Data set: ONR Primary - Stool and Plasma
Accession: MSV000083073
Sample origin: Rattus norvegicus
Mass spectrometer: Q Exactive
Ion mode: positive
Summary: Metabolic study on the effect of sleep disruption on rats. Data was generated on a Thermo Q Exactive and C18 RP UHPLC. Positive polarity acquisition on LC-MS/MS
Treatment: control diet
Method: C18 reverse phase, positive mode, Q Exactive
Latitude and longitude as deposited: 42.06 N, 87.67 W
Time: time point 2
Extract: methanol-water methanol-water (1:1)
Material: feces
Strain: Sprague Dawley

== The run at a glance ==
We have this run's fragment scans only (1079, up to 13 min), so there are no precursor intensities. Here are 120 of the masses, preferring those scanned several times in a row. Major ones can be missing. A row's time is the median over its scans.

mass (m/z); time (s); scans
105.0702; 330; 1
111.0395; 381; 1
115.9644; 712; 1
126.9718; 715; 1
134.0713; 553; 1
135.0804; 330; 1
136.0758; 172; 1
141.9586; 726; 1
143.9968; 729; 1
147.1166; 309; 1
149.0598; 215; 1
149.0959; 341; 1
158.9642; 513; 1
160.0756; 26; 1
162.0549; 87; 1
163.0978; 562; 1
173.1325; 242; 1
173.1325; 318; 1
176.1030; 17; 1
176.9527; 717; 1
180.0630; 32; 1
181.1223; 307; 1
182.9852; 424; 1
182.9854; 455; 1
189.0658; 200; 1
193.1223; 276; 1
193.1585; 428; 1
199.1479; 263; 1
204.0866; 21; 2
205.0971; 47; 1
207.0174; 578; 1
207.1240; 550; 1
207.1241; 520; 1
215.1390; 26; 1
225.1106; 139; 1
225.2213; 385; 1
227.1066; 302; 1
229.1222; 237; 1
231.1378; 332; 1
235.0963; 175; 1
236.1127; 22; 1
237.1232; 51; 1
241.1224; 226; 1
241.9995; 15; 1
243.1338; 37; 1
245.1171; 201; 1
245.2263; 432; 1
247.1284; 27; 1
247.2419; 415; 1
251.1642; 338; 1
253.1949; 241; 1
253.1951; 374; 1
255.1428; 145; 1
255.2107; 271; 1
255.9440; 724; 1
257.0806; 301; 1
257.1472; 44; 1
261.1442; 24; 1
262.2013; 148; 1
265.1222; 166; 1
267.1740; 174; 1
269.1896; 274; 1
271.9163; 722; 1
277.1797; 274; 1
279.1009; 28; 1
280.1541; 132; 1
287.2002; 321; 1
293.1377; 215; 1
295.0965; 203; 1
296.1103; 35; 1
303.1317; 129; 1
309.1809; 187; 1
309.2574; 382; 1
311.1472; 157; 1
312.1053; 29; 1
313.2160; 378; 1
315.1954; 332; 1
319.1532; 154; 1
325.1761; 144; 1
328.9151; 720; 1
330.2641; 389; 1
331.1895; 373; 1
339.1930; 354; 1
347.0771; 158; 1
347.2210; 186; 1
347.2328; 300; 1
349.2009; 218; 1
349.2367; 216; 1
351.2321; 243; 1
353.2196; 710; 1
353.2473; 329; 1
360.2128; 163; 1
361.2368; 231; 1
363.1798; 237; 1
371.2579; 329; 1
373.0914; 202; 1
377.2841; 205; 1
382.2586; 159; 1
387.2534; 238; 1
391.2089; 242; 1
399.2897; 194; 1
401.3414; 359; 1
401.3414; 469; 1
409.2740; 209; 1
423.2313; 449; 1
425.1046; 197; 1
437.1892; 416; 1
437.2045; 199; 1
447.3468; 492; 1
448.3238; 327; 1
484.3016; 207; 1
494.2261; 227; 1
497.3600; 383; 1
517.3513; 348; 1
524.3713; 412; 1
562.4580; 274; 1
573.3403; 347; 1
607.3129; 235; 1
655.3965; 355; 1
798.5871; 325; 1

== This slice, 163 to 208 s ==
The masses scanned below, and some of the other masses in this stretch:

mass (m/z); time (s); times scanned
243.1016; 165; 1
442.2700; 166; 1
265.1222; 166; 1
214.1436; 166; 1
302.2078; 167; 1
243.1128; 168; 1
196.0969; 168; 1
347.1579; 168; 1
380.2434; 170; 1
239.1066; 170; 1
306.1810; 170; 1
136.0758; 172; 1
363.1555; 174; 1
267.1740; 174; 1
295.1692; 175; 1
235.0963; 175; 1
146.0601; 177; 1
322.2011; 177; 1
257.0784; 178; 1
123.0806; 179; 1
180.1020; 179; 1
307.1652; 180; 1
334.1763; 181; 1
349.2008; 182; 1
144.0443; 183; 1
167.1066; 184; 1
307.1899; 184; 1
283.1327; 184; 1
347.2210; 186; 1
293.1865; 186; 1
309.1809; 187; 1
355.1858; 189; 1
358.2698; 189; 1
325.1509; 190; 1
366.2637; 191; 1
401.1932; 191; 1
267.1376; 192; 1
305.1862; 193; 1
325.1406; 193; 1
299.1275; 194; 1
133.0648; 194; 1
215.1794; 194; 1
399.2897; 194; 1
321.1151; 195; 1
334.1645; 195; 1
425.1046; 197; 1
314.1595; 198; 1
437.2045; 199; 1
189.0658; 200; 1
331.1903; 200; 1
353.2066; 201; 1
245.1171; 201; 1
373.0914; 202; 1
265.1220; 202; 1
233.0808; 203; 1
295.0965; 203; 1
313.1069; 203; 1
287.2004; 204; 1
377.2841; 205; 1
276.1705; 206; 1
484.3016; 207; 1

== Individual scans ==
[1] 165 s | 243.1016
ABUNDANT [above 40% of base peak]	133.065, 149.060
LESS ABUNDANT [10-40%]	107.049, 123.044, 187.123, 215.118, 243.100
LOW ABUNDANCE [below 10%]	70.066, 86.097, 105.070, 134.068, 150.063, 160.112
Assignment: Formula C15H14O3, ion [M+H]+. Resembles Equol (Oc1ccc(C2COc3cc(O)ccc3C2)cc1) but not peak for peak; possibly an isomer. Compound class: Phenylpropanoids and polyketides > Isoflavonoids.
Annotated peaks: m/z 243.100 C15H15O3+ (precursor); m/z 149.060 C9H9O2+ loss of C6H6O; m/z 133.065 C9H9O+; m/z 123.044 C7H7O2+; m/z 107.049 C7H7O+; m/z 105.070 C8H9+

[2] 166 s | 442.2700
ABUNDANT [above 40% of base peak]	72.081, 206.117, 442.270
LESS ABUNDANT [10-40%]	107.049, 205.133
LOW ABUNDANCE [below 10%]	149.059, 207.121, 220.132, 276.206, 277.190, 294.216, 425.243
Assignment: C25H36N3O4+; most likely C25H35N3O4 as [M+H]+. No structure assigned. Likely class: Phenols.
Annotated peaks: m/z 442.270 C25H36N3O4+ (precursor); m/z 206.117 C12H16NO2+; m/z 205.133 C12H17N2O+; m/z 149.059 C9H9O2+; m/z 107.049 C7H7O+; m/z 72.081 C4H10N+
Possible structures for C25H35N3O4 [M+H]+ (probability): NCCCCN(CCCNC(=O)CCc1ccc(O)cc1)C(=O)CCc1ccc(O)cc1 (in silico): 0.17; O=C(CCc1ccc(O)cc1)NCCCCNCCCNC(=O)CCc1ccc(O)cc1 (in silico): 0.03; other: 0.80

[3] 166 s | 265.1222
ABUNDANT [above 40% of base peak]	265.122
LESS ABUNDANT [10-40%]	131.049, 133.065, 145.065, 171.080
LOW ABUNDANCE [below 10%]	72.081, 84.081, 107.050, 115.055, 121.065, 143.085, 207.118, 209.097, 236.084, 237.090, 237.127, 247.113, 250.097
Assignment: Precursor ion composition C18H17O2+; no structure assigned.
Annotated peaks: m/z 265.122 C18H17O2+ (precursor); m/z 247.113 C18H15O+ loss of H2O; m/z 237.127 C17H17O+ loss of CO; m/z 236.084 C16H12O2+•; m/z 209.097 C15H13O+ loss of C3H4O; m/z 207.118 C16H15+ loss of C2H2O2; m/z 171.080 C12H11O+ loss of C6H6O; m/z 145.065 C10H9O+; m/z 143.085 C11H11+; m/z 133.065 C9H9O+; m/z 131.049 C9H7O+; m/z 121.065 C8H9O+; m/z 115.055 C9H7+; m/z 107.050 C7H7O+

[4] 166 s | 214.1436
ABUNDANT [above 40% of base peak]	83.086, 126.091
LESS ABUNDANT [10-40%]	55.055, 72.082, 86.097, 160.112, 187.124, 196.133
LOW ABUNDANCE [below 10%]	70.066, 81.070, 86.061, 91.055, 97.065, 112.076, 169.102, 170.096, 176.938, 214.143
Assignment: The ion is C11H20NO3+.
Annotated peaks: m/z 214.143 C11H20NO3+ (precursor); m/z 196.133 C11H18NO2+ loss of H2O; m/z 160.112 C11H14N+ loss of 3 H2O; m/z 126.091 C7H12NO+ loss of C4H8O2; m/z 112.076 C6H10NO+; m/z 97.065 C6H9O+; m/z 91.055 C7H7+; m/z 86.097 C5H12N+; m/z 86.061 C4H8NO+; m/z 83.086 C6H11+; m/z 81.070 C6H9+; m/z 72.082 C4H10N+; m/z 70.066 C4H8N+; m/z 55.055 C4H7+

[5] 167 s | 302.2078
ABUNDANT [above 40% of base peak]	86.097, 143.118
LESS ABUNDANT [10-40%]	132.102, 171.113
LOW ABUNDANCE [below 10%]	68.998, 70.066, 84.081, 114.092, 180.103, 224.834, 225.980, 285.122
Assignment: C14H28N3O4+; most likely C14H27N3O4 as [M+H]+. No structure assigned.
Annotated peaks: m/z 171.113 C8H15N2O2+; m/z 143.118 C7H15N2O+; m/z 132.102 C6H14NO2+; m/z 114.092 C6H12NO+; m/z 86.097 C5H12N+; m/z 84.081 C5H10N+; m/z 70.066 C4H8N+; m/z 68.998 C3HO2+
Possible structures for C14H27N3O4 [M+H]+ (probability): Gly-Ile-Ile, CCC(C)C(NC(=O)C(NC(=O)CN)C(C)CC)C(=O)O: 0.07; Gly-Leu-Ile, CCC(C)C(NC(=O)C(CC(C)C)NC(=O)CN)C(=O)O: 0.04; Gly-Ile-Leu, CCC(C)C(NC(=O)CN)C(=O)NC(CC(C)C)C(=O)O: 0.03; other: 0.86

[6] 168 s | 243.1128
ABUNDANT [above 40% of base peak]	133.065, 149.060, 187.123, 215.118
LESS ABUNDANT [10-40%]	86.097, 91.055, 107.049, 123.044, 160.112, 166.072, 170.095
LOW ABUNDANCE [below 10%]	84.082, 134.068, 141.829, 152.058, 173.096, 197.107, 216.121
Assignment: Ion formula probably C14H15N2O2+.
Annotated peaks: m/z 215.118 C13H15N2O+ loss of CO; m/z 197.107 C13H13N2+ loss of CH2O2; m/z 187.123 C12H15N2+ loss of C2O2; m/z 173.096 C12H13O+ loss of C2H2N2O; m/z 160.112 C11H14N+ loss of C3HNO2; m/z 149.060 C9H9O2+ loss of C5H6N2; m/z 133.065 C9H9O+; m/z 123.044 C7H7O2+; m/z 107.049 C7H7O+; m/z 91.055 C7H7+; m/z 84.082 C5H10N+

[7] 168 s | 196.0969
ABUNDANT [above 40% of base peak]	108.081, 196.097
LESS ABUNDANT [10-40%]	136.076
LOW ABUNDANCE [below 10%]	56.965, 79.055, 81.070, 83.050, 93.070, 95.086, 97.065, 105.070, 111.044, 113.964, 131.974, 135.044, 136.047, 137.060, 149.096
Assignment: The ion is C10H14NO3+.
Annotated peaks: m/z 196.097 C10H14NO3+ (precursor); m/z 137.060 C8H9O2+ loss of C2H5NO; m/z 136.076 C8H10NO+ loss of C2H4O2; m/z 135.044 C8H7O2+ loss of C2H7NO; m/z 111.044 C6H7O2+ loss of C4H7NO; m/z 108.081 C7H10N+ loss of C3H4O3; m/z 105.070 C8H9+ loss of C2H5NO3; m/z 97.065 C6H9O+ loss of C4H5NO2; m/z 95.086 C7H11+; m/z 93.070 C7H9+; m/z 83.050 C5H7O+; m/z 81.070 C6H9+; m/z 79.055 C6H7+
Possible structures for C10H13NO3 [M+H]+ (probability): 3-(5-formyl-2,4-dimethyl-1H-pyrrol-3-yl)propanoic acid, Cc1[nH]c(C=O)c(C)c1CCC(=O)O: 0.23; other: 0.77

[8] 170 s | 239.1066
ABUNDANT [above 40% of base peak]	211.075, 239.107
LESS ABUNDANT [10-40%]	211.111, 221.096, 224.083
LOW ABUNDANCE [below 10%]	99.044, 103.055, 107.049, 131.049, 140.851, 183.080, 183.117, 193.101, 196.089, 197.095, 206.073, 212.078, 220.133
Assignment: The ion is C16H15O2+.
Annotated peaks: m/z 239.107 C16H15O2+ (precursor); m/z 224.083 C15H12O2+•; m/z 221.096 C16H13O+ loss of H2O; m/z 211.075 C14H11O2+ loss of C2H4; m/z 206.073 C15H10O+•; m/z 196.089 C14H12O+•; m/z 193.101 C15H13+ loss of CH2O2; m/z 183.117 C14H15+ loss of C2O2; m/z 183.080 C13H11O+ loss of C3H4O; m/z 131.049 C9H7O+; m/z 107.049 C7H7O+; m/z 103.055 C8H7+; m/z 99.044 C5H7O2+

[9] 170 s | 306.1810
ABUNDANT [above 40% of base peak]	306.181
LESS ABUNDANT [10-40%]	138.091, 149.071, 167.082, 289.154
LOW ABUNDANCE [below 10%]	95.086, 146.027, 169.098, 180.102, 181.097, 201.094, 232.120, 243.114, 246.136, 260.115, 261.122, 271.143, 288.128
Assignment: Ion formula probably C16H24N3O3+.
Annotated peaks: m/z 306.181 C16H24N3O3+ (precursor); m/z 289.154 C16H21N2O3+ loss of NH3; m/z 260.115 C14H16N2O3+•; m/z 243.114 C14H15N2O2+; m/z 232.120 C13H16N2O2+•; m/z 181.097 C9H13N2O2+; m/z 180.102 C10H14NO2+; m/z 169.098 C8H13N2O2+; m/z 167.082 C8H11N2O2+; m/z 149.071 C8H9N2O+; m/z 138.091 C8H12NO+; m/z 95.086 C7H11+

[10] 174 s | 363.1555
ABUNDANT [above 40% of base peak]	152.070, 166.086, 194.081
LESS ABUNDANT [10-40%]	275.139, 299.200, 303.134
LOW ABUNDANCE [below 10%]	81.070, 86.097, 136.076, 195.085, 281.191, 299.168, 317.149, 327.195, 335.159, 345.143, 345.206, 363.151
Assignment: C18H23N2O6+; most likely C18H22N2O6 as [M+H]+. No structure assigned.
Annotated peaks: m/z 317.149 C17H21N2O4+ loss of CH2O2; m/z 303.134 C16H19N2O4+ loss of C2H4O2; m/z 194.081 C10H12NO3+; m/z 166.086 C9H12NO2+; m/z 152.070 C8H10NO2+; m/z 136.076 C8H10NO+; m/z 86.097 C5H12N+

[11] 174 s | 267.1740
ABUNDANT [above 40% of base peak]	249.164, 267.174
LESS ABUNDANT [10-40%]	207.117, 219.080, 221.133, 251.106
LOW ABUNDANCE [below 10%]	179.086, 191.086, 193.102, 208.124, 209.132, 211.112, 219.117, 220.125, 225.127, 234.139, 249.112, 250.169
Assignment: The ion is C19H23O+.
Annotated peaks: m/z 267.174 C19H23O+ (precursor); m/z 249.164 C19H21+ loss of H2O; m/z 221.133 C17H17+ loss of C2H6O; m/z 220.125 C17H16+•; m/z 219.117 C17H15+; m/z 211.112 C15H15O+ loss of C4H8; m/z 209.132 C16H17+ loss of C3H6O; m/z 207.117 C16H15+ loss of C3H8O; m/z 193.102 C15H13+ loss of C4H10O; m/z 179.086 C14H11+ loss of C5H12O

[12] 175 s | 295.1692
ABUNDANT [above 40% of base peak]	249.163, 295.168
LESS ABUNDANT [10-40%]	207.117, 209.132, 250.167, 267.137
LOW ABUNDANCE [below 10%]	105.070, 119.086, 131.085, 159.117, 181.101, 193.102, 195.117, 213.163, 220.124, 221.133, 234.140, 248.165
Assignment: The ion is C20H23O2+.
Annotated peaks: m/z 295.168 C20H23O2+ (precursor); m/z 249.163 C19H21+ loss of CH2O2; m/z 221.133 C17H17+ loss of C3H6O2; m/z 209.132 C16H17+ loss of C4H6O2; m/z 207.117 C16H15+ loss of C4H8O2; m/z 193.102 C15H13+; m/z 181.101 C14H13+; m/z 119.086 C9H11+; m/z 105.070 C8H9+

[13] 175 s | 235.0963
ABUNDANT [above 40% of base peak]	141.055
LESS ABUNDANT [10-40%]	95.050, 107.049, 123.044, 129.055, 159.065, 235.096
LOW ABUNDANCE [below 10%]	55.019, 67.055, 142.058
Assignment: The ion is C13H15O4+.
Annotated peaks: m/z 235.096 C13H15O4+ (precursor); m/z 159.065 C7H11O4+ loss of C6H4; m/z 141.055 C7H9O3+ loss of C6H6O; m/z 129.055 C6H9O3+; m/z 123.044 C7H7O2+; m/z 107.049 C7H7O+; m/z 95.050 C6H7O+; m/z 67.055 C5H7+; m/z 55.019 C3H3O+

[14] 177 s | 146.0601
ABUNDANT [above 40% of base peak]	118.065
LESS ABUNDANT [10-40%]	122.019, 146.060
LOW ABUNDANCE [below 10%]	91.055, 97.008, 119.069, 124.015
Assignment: The ion is C9H8NO+. Likely class: Indoles and derivatives.
Annotated peaks: m/z 146.060 C9H8NO+ (precursor); m/z 118.065 C8H8N+ loss of CO; m/z 91.055 C7H7+ loss of C2HNO

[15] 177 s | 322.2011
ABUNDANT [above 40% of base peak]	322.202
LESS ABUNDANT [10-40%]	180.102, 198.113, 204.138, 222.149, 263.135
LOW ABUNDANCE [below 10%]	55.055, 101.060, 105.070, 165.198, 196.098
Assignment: The ion is C18H28NO4+.
Annotated peaks: m/z 322.202 C18H28NO4+ (precursor); m/z 222.149 C13H20NO2+; m/z 204.138 C13H18NO+; m/z 198.113 C10H16NO3+; m/z 196.098 C10H14NO3+; m/z 180.102 C10H14NO2+; m/z 105.070 C8H9+; m/z 101.060 C5H9O2+; m/z 55.055 C4H7+

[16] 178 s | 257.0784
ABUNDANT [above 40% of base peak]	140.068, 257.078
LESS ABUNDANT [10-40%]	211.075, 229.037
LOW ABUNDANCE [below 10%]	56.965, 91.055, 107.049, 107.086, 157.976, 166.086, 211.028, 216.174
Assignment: The ion is C13H14NaO4+. Another ion of the same compound would help confirm this. Some main peaks are unassigned, so the spectrum may be mixed.

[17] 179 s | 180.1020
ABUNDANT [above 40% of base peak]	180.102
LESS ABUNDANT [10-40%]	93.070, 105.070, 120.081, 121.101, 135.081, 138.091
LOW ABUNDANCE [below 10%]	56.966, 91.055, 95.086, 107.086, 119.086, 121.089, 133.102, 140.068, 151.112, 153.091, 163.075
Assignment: The ion is C10H14NO2+.
Annotated peaks: m/z 180.102 C10H14NO2+ (precursor); m/z 163.075 C10H11O2+ loss of NH3; m/z 153.091 C9H13O2+ loss of HCN; m/z 138.091 C8H12NO+ loss of C2H2O; m/z 135.081 C9H11O+ loss of CH3NO; m/z 121.101 C9H13+ loss of CHNO2; m/z 121.089 C8H11N+•; m/z 120.081 C8H10N+ loss of C2H4O2; m/z 119.086 C9H11+ loss of CH3NO2; m/z 107.086 C8H11+ loss of C2H3NO2; m/z 105.070 C8H9+ loss of C2H5NO2; m/z 95.086 C7H11+ loss of C3H3NO2; m/z 93.070 C7H9+ loss of C3H5NO2; m/z 91.055 C7H7+ loss of C3H7NO2

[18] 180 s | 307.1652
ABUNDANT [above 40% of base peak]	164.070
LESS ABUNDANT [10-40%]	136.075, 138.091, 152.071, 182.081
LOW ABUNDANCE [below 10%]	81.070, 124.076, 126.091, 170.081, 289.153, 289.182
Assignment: The ion is C16H23N2O4+.
Annotated peaks: m/z 182.081 C9H12NO3+; m/z 164.070 C9H10NO2+; m/z 152.071 C8H10NO2+; m/z 138.091 C8H12NO+; m/z 136.075 C8H10NO+; m/z 126.091 C7H12NO+; m/z 124.076 C7H10NO+

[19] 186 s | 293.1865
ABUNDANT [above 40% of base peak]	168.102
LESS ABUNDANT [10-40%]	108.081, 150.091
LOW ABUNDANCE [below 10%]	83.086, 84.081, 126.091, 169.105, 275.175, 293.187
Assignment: The ion is C16H25N2O3+.
Annotated peaks: m/z 293.187 C16H25N2O3+ (precursor); m/z 275.175 C16H23N2O2+ loss of H2O; m/z 168.102 C9H14NO2+; m/z 150.091 C9H12NO+; m/z 126.091 C7H12NO+; m/z 108.081 C7H10N+; m/z 83.086 C6H11+

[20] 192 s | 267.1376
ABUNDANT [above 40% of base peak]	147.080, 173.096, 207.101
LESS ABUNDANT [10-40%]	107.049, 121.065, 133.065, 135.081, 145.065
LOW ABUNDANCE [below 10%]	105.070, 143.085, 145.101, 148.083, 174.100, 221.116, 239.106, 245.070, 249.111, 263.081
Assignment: The ion is C18H19O2+.
Annotated peaks: m/z 239.106 C16H15O2+ loss of C2H4; m/z 173.096 C12H13O+ loss of C6H6O; m/z 147.080 C10H11O+; m/z 145.101 C11H13+; m/z 145.065 C10H9O+; m/z 143.085 C11H11+; m/z 135.081 C9H11O+; m/z 133.065 C9H9O+; m/z 121.065 C8H9O+; m/z 107.049 C7H7O+; m/z 105.070 C8H9+
Possible structures for C18H18O2 [M+H]+ (probability): C=CCc1ccc2c(c1)C(C)C(c1ccc(O)cc1)O2: 0.23; Dienestrol, CC=C(C(=CC)c1ccc(O)cc1)c1ccc(O)cc1: 0.03; other: 0.74

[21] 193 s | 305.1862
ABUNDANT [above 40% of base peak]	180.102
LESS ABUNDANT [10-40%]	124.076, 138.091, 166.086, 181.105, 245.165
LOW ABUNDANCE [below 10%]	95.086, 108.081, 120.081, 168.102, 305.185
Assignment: The ion is C17H25N2O3+.
Annotated peaks: m/z 305.185 C17H25N2O3+ (precursor); m/z 245.165 C15H21N2O+ loss of C2H4O2; m/z 180.102 C10H14NO2+; m/z 168.102 C9H14NO2+; m/z 166.086 C9H12NO2+; m/z 138.091 C8H12NO+; m/z 124.076 C7H10NO+; m/z 120.081 C8H10N+; m/z 108.081 C7H10N+; m/z 95.086 C7H11+

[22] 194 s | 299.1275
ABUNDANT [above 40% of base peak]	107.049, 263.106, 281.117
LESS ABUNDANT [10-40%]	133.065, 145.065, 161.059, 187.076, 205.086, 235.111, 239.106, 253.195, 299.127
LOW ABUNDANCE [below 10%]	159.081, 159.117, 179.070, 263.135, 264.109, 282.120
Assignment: Formula C18H18O4, ion [M+H]+. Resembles Enterolactone (O=C1OCC(Cc2cccc(O)c2)C1Cc1cccc(O)c1) but not peak for peak; possibly an isomer. (Furanoid lignans).
Annotated peaks: m/z 299.127 C18H19O4+ (precursor); m/z 281.117 C18H17O3+ loss of H2O; m/z 263.106 C18H15O2+ loss of 2 H2O; m/z 239.106 C16H15O2+ loss of C2H4O2; m/z 205.086 C12H13O3+ loss of C6H6O; m/z 187.076 C12H11O2+; m/z 179.070 C10H11O3+; m/z 161.059 C10H9O2+; m/z 159.081 C11H11O+; m/z 145.065 C10H9O+; m/z 133.065 C9H9O+; m/z 107.049 C7H7O+

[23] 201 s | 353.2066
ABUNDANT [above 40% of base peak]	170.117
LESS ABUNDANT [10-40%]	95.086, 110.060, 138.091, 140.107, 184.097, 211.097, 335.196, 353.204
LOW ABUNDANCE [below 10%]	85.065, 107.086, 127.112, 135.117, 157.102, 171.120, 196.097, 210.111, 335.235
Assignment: Formula only (level 4): C18H28N2O5, [M+H]+.
Annotated peaks: m/z 211.097 C11H15O4+; m/z 196.097 C10H14NO3+; m/z 184.097 C9H14NO3+; m/z 170.117 C9H16NO2+; m/z 157.102 C12H13+; m/z 140.107 C8H14NO+; m/z 138.091 C8H12NO+; m/z 135.117 C10H15+; m/z 127.112 C8H15O+; m/z 110.060 C6H8NO+; m/z 107.086 C8H11+; m/z 95.086 C7H11+; m/z 85.065 C5H9O+

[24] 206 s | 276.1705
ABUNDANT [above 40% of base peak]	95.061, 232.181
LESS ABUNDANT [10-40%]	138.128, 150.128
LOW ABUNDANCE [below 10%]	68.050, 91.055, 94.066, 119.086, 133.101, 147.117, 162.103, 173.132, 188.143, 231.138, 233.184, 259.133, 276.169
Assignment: The ion is C15H22N3O2+.
Annotated peaks: m/z 276.169 C15H22N3O2+ (precursor); m/z 232.181 C14H22N3+ loss of CO2; m/z 188.143 C13H18N+ loss of C2H4N2O2; m/z 162.103 C9H12N3+; m/z 150.128 C10H16N+; m/z 138.128 C9H16N+; m/z 119.086 C9H11+; m/z 95.061 C5H7N2+; m/z 94.066 C6H8N+; m/z 68.050 C4H6N+
Possible structures for C15H21N3O2 [M+H]+ (probability): CCCCCc1cccn1C(Cc1cnc[nH]1)C(=O)O (in silico): 0.12; other: 0.88

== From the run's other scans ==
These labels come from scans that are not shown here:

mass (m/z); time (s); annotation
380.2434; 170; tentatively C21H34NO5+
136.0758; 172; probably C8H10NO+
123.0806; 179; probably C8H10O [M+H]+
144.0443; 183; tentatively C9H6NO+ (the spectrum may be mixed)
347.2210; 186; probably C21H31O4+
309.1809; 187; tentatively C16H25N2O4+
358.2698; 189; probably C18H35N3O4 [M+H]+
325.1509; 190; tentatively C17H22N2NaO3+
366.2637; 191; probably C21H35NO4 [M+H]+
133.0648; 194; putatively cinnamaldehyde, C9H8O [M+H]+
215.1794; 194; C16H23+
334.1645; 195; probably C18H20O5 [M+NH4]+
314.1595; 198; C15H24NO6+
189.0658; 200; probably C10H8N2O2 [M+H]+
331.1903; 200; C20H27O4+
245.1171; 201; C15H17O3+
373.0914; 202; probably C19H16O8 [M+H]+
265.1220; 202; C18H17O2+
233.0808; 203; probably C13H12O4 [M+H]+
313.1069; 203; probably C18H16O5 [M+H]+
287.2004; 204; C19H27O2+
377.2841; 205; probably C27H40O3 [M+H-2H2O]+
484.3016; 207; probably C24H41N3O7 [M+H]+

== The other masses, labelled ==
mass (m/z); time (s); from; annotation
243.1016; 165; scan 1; tentatively Equol or an isomer, C15H14O3 [M+H]+
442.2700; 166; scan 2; probably C25H35N3O4 [M+H]+
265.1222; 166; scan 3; C18H17O2+
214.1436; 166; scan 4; C11H20NO3+
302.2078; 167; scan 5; probably C14H27N3O4 [M+H]+
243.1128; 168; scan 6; tentatively C14H15N2O2+
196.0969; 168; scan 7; C10H14NO3+
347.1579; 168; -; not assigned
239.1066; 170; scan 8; C16H15O2+
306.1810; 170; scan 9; tentatively C16H24N3O3+
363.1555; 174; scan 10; probably C18H22N2O6 [M+H]+
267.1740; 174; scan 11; C19H23O+
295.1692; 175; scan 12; C20H23O2+
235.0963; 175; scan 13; C13H15O4+
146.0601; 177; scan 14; C9H8NO+
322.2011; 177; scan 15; C18H28NO4+
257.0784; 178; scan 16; probably C13H14NaO4+ (the spectrum may be mixed)
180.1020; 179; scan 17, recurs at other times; C10H14NO2+ (perhaps background, or a peak's tail)
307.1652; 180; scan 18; C16H23N2O4+
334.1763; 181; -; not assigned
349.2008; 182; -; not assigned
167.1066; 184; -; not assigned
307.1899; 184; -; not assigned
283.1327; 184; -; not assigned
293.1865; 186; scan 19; C16H25N2O3+
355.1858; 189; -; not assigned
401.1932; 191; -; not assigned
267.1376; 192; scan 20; C18H19O2+
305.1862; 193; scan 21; C17H25N2O3+
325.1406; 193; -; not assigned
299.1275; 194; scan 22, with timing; tentatively Enterolactone or an isomer, C18H18O4 [M+H]+, though it may just be [M+H-H2O]+ of the molecule that gives 334.1645 (C18H20O5)
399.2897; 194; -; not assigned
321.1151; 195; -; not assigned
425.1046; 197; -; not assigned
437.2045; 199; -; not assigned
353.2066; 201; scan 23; probably C18H28N2O5 [M+H]+
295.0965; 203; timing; probably [M+H-H2O]+ of the molecule that gives 313.1069 (C18H16O5)
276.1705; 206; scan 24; C15H22N3O2+

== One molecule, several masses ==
- At 203 s, 2 masses probably come from one molecule, C18H16O5: 313.1069 [M+H]+ and 295.0965 [M+H-H2O]+.